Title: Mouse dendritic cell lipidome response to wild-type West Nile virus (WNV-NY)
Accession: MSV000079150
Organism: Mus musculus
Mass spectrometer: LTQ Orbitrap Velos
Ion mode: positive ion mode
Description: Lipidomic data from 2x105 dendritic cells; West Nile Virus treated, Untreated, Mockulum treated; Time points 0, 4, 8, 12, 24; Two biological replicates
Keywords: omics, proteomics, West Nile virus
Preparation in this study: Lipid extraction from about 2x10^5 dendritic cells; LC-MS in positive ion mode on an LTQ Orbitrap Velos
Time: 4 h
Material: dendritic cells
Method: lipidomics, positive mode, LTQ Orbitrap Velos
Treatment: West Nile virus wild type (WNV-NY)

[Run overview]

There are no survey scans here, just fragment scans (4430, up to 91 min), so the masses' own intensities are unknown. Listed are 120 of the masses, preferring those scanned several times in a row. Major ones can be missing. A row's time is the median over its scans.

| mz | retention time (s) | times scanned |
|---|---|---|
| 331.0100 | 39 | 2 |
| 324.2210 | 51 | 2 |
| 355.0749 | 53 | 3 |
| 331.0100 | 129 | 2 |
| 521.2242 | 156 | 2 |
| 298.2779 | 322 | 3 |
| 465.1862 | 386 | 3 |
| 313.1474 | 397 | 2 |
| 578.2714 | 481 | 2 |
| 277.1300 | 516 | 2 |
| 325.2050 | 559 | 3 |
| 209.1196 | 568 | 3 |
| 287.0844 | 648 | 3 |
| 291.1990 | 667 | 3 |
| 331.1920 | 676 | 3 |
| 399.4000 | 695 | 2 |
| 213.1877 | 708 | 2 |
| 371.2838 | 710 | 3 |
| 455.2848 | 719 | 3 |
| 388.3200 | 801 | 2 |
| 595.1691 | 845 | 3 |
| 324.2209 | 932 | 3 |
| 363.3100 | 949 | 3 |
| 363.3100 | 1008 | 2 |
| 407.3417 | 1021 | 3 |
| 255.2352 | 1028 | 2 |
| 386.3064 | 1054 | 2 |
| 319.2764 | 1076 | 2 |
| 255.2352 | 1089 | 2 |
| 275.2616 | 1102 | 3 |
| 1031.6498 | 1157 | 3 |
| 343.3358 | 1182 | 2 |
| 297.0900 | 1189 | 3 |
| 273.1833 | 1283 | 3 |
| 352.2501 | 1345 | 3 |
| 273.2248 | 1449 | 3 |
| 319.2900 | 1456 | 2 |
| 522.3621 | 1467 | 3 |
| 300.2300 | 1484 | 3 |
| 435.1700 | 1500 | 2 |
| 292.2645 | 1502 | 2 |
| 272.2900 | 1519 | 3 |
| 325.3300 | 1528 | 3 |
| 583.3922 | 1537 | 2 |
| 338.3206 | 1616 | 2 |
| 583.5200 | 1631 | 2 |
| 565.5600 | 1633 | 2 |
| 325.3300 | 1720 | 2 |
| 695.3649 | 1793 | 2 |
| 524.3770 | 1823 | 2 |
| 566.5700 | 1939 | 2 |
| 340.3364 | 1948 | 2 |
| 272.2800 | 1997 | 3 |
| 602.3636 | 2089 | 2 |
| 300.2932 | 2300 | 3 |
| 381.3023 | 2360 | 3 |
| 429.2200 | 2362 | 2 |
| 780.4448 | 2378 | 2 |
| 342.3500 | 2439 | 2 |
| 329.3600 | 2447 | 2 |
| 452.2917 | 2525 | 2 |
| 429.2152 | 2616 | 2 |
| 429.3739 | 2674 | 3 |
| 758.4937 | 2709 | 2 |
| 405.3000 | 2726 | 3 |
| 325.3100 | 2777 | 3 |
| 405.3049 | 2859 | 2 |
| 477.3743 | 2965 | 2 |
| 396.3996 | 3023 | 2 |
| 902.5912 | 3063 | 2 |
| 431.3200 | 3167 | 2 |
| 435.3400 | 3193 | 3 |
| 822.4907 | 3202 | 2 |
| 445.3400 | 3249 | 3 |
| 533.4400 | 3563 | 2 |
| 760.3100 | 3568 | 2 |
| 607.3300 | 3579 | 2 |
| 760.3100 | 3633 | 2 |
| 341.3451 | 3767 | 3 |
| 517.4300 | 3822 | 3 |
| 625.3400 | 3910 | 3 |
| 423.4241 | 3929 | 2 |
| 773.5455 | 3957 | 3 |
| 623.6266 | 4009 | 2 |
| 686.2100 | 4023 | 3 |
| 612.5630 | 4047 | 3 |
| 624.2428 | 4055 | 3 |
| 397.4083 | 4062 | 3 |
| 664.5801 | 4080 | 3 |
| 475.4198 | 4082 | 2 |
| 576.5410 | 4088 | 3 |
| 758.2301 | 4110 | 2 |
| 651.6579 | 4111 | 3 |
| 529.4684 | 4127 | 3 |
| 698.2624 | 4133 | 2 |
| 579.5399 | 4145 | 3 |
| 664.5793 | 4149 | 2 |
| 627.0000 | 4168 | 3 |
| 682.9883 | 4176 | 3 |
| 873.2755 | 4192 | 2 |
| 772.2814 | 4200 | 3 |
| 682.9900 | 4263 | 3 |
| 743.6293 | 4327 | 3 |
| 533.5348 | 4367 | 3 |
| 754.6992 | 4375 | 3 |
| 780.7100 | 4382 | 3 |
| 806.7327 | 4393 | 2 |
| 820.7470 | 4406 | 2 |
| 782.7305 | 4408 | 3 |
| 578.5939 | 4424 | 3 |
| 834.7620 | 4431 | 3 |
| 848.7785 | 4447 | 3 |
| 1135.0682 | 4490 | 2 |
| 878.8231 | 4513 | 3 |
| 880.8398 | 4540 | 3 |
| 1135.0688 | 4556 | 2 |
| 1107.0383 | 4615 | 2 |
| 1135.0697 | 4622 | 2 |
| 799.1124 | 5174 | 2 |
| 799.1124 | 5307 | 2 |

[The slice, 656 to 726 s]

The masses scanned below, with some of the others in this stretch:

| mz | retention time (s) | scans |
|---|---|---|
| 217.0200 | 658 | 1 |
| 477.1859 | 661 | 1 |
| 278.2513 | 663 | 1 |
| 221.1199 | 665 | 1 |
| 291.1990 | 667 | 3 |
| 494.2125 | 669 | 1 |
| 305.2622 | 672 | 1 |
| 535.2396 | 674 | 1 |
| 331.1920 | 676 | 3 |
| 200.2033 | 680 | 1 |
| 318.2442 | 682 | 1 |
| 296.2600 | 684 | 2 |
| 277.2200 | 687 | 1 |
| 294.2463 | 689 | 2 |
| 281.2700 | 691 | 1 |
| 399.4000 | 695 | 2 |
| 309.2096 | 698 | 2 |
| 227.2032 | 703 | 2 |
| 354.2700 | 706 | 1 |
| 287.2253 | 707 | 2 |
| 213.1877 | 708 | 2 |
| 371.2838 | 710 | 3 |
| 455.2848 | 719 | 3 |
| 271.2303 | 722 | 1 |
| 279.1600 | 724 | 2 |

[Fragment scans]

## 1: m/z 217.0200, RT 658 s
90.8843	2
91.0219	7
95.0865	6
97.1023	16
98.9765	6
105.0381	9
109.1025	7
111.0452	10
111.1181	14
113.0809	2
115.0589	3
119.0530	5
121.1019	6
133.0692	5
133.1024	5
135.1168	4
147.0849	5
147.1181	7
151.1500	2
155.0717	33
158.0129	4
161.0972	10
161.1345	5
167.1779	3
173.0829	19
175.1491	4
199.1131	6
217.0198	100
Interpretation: No annotation.

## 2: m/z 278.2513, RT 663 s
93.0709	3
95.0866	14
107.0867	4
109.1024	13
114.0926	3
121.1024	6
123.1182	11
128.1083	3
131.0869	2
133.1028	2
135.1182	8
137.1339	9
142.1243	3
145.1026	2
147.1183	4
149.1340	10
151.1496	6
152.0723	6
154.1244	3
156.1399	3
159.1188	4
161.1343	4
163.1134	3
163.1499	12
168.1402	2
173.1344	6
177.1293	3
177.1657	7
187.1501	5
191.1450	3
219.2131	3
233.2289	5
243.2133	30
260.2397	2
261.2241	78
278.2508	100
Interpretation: Composition C18H32NO+; not identified further. (p = 0.98).
Peaks: 93.0709: C7H9+; 95.0866: C7H11+; 107.0867: C8H11+; 109.1024: C8H13+; 114.0926: C6H12NO+; 121.1024: C9H13+; 123.1182: C9H15+; 128.1083: C7H14NO+; 135.1182: C10H15+; 137.1339: C10H17+; 142.1243: C8H16NO+; 147.1183: C11H15+; 149.1340: C11H17+; 151.1496: C11H19+; 161.1343: C12H17+; 163.1499: C12H19+; 177.1657: C13H21+; 233.2289: C17H29+ (CH3NO lost); 243.2133: C18H27+ (H2O + NH3 lost); 261.2241: C18H29O+ (NH3 lost); 278.2508: C18H32NO+ (precursor)

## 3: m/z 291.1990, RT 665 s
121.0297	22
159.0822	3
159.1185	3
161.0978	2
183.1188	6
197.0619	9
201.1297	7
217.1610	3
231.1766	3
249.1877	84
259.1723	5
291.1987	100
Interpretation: Composition C18H27O3+; not identified further. (p = 1.00).
Peaks: 121.0297: C7H5O2+; 201.1297: C14H17O+ (C4H10O2 lost); 249.1877: C16H25O2+ (C2H2O lost); 259.1723: C17H23O2+ (CH4O lost); 291.1987: C18H27O3+ (precursor)

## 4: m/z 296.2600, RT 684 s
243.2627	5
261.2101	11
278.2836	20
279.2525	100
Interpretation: Composition C18H34NO2+; not identified further. This scan alone may not settle the call. Some main peaks are unassigned, so the spectrum may be mixed.

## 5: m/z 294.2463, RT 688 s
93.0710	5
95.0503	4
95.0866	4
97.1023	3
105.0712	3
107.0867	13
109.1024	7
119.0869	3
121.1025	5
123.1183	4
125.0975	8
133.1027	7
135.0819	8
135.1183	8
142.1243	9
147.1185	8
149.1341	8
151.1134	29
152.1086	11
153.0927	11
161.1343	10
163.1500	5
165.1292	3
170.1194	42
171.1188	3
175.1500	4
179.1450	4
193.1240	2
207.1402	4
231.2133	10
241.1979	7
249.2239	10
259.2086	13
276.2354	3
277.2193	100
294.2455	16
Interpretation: Composition C18H32NO2+; not identified further. (p = 0.98). Class: Fatty Acyls.
Peaks: 93.0710: C7H9+; 95.0503: C6H7O+; 95.0866: C7H11+; 107.0867: C8H11+; 109.1024: C8H13+; 121.1025: C9H13+; 125.0975: C8H13O+; 133.1027: C10H13+; 135.0819: C9H11O+; 135.1183: C10H15+; 142.1243: C8H16NO+; 147.1185: C11H15+; 149.1341: C11H17+; 151.1134: C10H15O+; 152.1086: C9H14NO+; 153.0927: C9H13O2+; 161.1343: C12H17+; 163.1500: C12H19+; 170.1194: C9H16NO2+; 231.2133: C17H27+ (CH5NO2 lost); 241.1979: C18H25+ (2 H2O + NH3 lost); 249.2239: C17H29O+ (CH3NO lost); 259.2086: C18H27O+ (H2O + NH3 lost); 277.2193: C18H29O2+ (NH3 lost); 294.2455: C18H32NO2+ (precursor)

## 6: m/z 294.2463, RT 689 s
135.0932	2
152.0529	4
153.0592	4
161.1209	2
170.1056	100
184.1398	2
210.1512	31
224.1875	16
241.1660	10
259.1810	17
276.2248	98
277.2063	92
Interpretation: Composition C18H32NO2+; not identified further. This scan alone may not settle the call. Some main peaks are unassigned, so the spectrum may be mixed.

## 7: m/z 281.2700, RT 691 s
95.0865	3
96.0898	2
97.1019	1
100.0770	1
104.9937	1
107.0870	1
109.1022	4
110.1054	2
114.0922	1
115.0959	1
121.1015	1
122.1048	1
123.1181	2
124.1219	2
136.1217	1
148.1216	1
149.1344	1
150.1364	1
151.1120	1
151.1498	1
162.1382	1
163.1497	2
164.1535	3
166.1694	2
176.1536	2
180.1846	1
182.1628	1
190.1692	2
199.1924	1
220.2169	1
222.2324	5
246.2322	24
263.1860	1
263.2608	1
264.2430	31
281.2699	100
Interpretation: Best ion formula, uncertain: C18H34NO+. The selected precursor is its M+1 isotope peak.

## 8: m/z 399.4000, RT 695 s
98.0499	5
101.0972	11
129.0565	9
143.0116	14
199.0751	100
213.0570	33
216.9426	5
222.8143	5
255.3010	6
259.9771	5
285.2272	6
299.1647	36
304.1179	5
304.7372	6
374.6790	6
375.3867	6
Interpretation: Low-mass fragments fit 129.0565 C6H9O3+, 101.0972 C6H13O+.

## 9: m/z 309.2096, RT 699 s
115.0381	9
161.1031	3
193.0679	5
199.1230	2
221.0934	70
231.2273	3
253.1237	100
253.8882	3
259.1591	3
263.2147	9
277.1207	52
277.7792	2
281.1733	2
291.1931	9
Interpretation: Composition C18H29O4+; not identified further. This scan alone may not settle the call. Some main peaks are unassigned, so the spectrum may be mixed.

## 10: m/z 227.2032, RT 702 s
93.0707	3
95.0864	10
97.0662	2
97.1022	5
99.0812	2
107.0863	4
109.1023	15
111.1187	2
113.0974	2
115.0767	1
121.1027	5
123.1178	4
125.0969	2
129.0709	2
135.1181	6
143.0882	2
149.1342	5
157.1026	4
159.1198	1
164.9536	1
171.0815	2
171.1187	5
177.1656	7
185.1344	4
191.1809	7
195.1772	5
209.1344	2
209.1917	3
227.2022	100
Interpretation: Composition C14H27O2+; not identified further. (p = 0.92).
Peaks: 93.0707: C7H9+; 95.0864: C7H11+; 97.0662: C6H9O+; 97.1022: C7H13+; 99.0812: C6H11O+; 107.0863: C8H11+; 109.1023: C8H13+; 111.1187: C8H15+; 113.0974: C7H13O+; 115.0767: C6H11O2+; 121.1027: C9H13+; 123.1178: C9H15+; 125.0969: C8H13O+; 149.1342: C11H17+; 177.1656: C13H21+; 191.1809: C14H23+ (2 H2O lost); 195.1772: C13H23O+ (CH4O lost); 209.1917: C14H25O+ (H2O lost); 227.2022: C14H27O2+ (precursor)

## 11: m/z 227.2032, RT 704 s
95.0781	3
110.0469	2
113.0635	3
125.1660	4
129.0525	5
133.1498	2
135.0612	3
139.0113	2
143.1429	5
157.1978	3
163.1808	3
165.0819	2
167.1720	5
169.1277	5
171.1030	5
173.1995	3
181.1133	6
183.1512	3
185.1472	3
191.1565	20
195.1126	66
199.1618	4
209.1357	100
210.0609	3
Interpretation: Composition C14H27O2+; not identified further. This scan alone may not settle the call. Some main peaks are unassigned, so the spectrum may be mixed.

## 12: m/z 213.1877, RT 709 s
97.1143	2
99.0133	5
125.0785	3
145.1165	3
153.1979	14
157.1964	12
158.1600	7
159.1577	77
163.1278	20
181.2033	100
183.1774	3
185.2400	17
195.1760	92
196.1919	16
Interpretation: Composition C13H25O2+; not identified further. This scan alone may not settle the call.

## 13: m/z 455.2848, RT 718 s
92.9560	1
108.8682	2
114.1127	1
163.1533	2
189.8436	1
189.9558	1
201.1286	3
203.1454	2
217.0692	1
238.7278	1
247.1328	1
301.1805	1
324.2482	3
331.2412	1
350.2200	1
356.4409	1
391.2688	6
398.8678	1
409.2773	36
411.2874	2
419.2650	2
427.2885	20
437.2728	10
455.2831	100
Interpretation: Best ion formula, uncertain: C28H39O5+. (p = 0.76).
Peaks: 201.1286: C14H17O+; 203.1454: C14H19O+; 391.2688: C27H35O2+ (CH2O2 + H2O lost); 409.2773: C27H37O3+ (CH2O2 lost); 427.2885: C27H39O4+ (CO lost); 437.2728: C28H37O4+ (H2O lost); 455.2831: C28H39O5+ (precursor)

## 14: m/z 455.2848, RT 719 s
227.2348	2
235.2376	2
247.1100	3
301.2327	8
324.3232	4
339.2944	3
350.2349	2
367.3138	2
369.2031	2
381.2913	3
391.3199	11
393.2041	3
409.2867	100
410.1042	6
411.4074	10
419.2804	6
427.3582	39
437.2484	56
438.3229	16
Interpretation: Best ion formula, uncertain: C28H39O5+. This scan alone may not settle the call. Some main peaks are unassigned, so the spectrum may be mixed.

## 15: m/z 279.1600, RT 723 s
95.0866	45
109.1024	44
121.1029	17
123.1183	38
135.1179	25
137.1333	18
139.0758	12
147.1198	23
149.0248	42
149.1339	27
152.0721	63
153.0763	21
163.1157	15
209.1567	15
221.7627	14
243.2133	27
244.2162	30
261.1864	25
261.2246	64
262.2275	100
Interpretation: Likely formula C16H22O4 ([M+H]+, ion C16H23O4+).

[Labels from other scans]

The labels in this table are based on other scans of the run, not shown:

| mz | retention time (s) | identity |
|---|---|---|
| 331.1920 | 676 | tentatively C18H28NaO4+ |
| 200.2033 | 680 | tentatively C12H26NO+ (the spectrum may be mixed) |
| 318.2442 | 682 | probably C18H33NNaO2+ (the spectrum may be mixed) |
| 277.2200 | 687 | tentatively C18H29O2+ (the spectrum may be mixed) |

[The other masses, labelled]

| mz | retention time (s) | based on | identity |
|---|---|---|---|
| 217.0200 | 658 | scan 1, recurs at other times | unknown (perhaps background, or a peak's tail) |
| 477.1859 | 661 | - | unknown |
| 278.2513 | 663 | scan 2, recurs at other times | C18H32NO+ (perhaps background, or a peak's tail) |
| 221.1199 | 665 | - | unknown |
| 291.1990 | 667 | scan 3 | C18H27O3+ |
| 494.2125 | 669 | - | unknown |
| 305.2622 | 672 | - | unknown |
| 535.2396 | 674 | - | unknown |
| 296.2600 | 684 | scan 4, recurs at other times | probably C18H34NO2+ (the spectrum may be mixed) (perhaps background, or a peak's tail) |
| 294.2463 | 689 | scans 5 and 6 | C18H32NO2+ |
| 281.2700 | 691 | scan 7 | perhaps an isotope peak of C18H34NO+ |
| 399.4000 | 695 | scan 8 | unknown |
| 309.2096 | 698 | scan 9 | probably C18H29O4+ (the spectrum may be mixed) |
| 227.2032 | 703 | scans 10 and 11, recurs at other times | C14H27O2+ (perhaps background, or a peak's tail) |
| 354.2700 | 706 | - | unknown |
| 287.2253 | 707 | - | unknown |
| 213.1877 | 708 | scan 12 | probably C13H25O2+ |
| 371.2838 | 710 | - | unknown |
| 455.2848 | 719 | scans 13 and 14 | tentatively C28H39O5+ |
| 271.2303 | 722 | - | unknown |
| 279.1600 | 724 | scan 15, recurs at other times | probably C16H22O4 [M+H]+ (perhaps background, or a peak's tail) |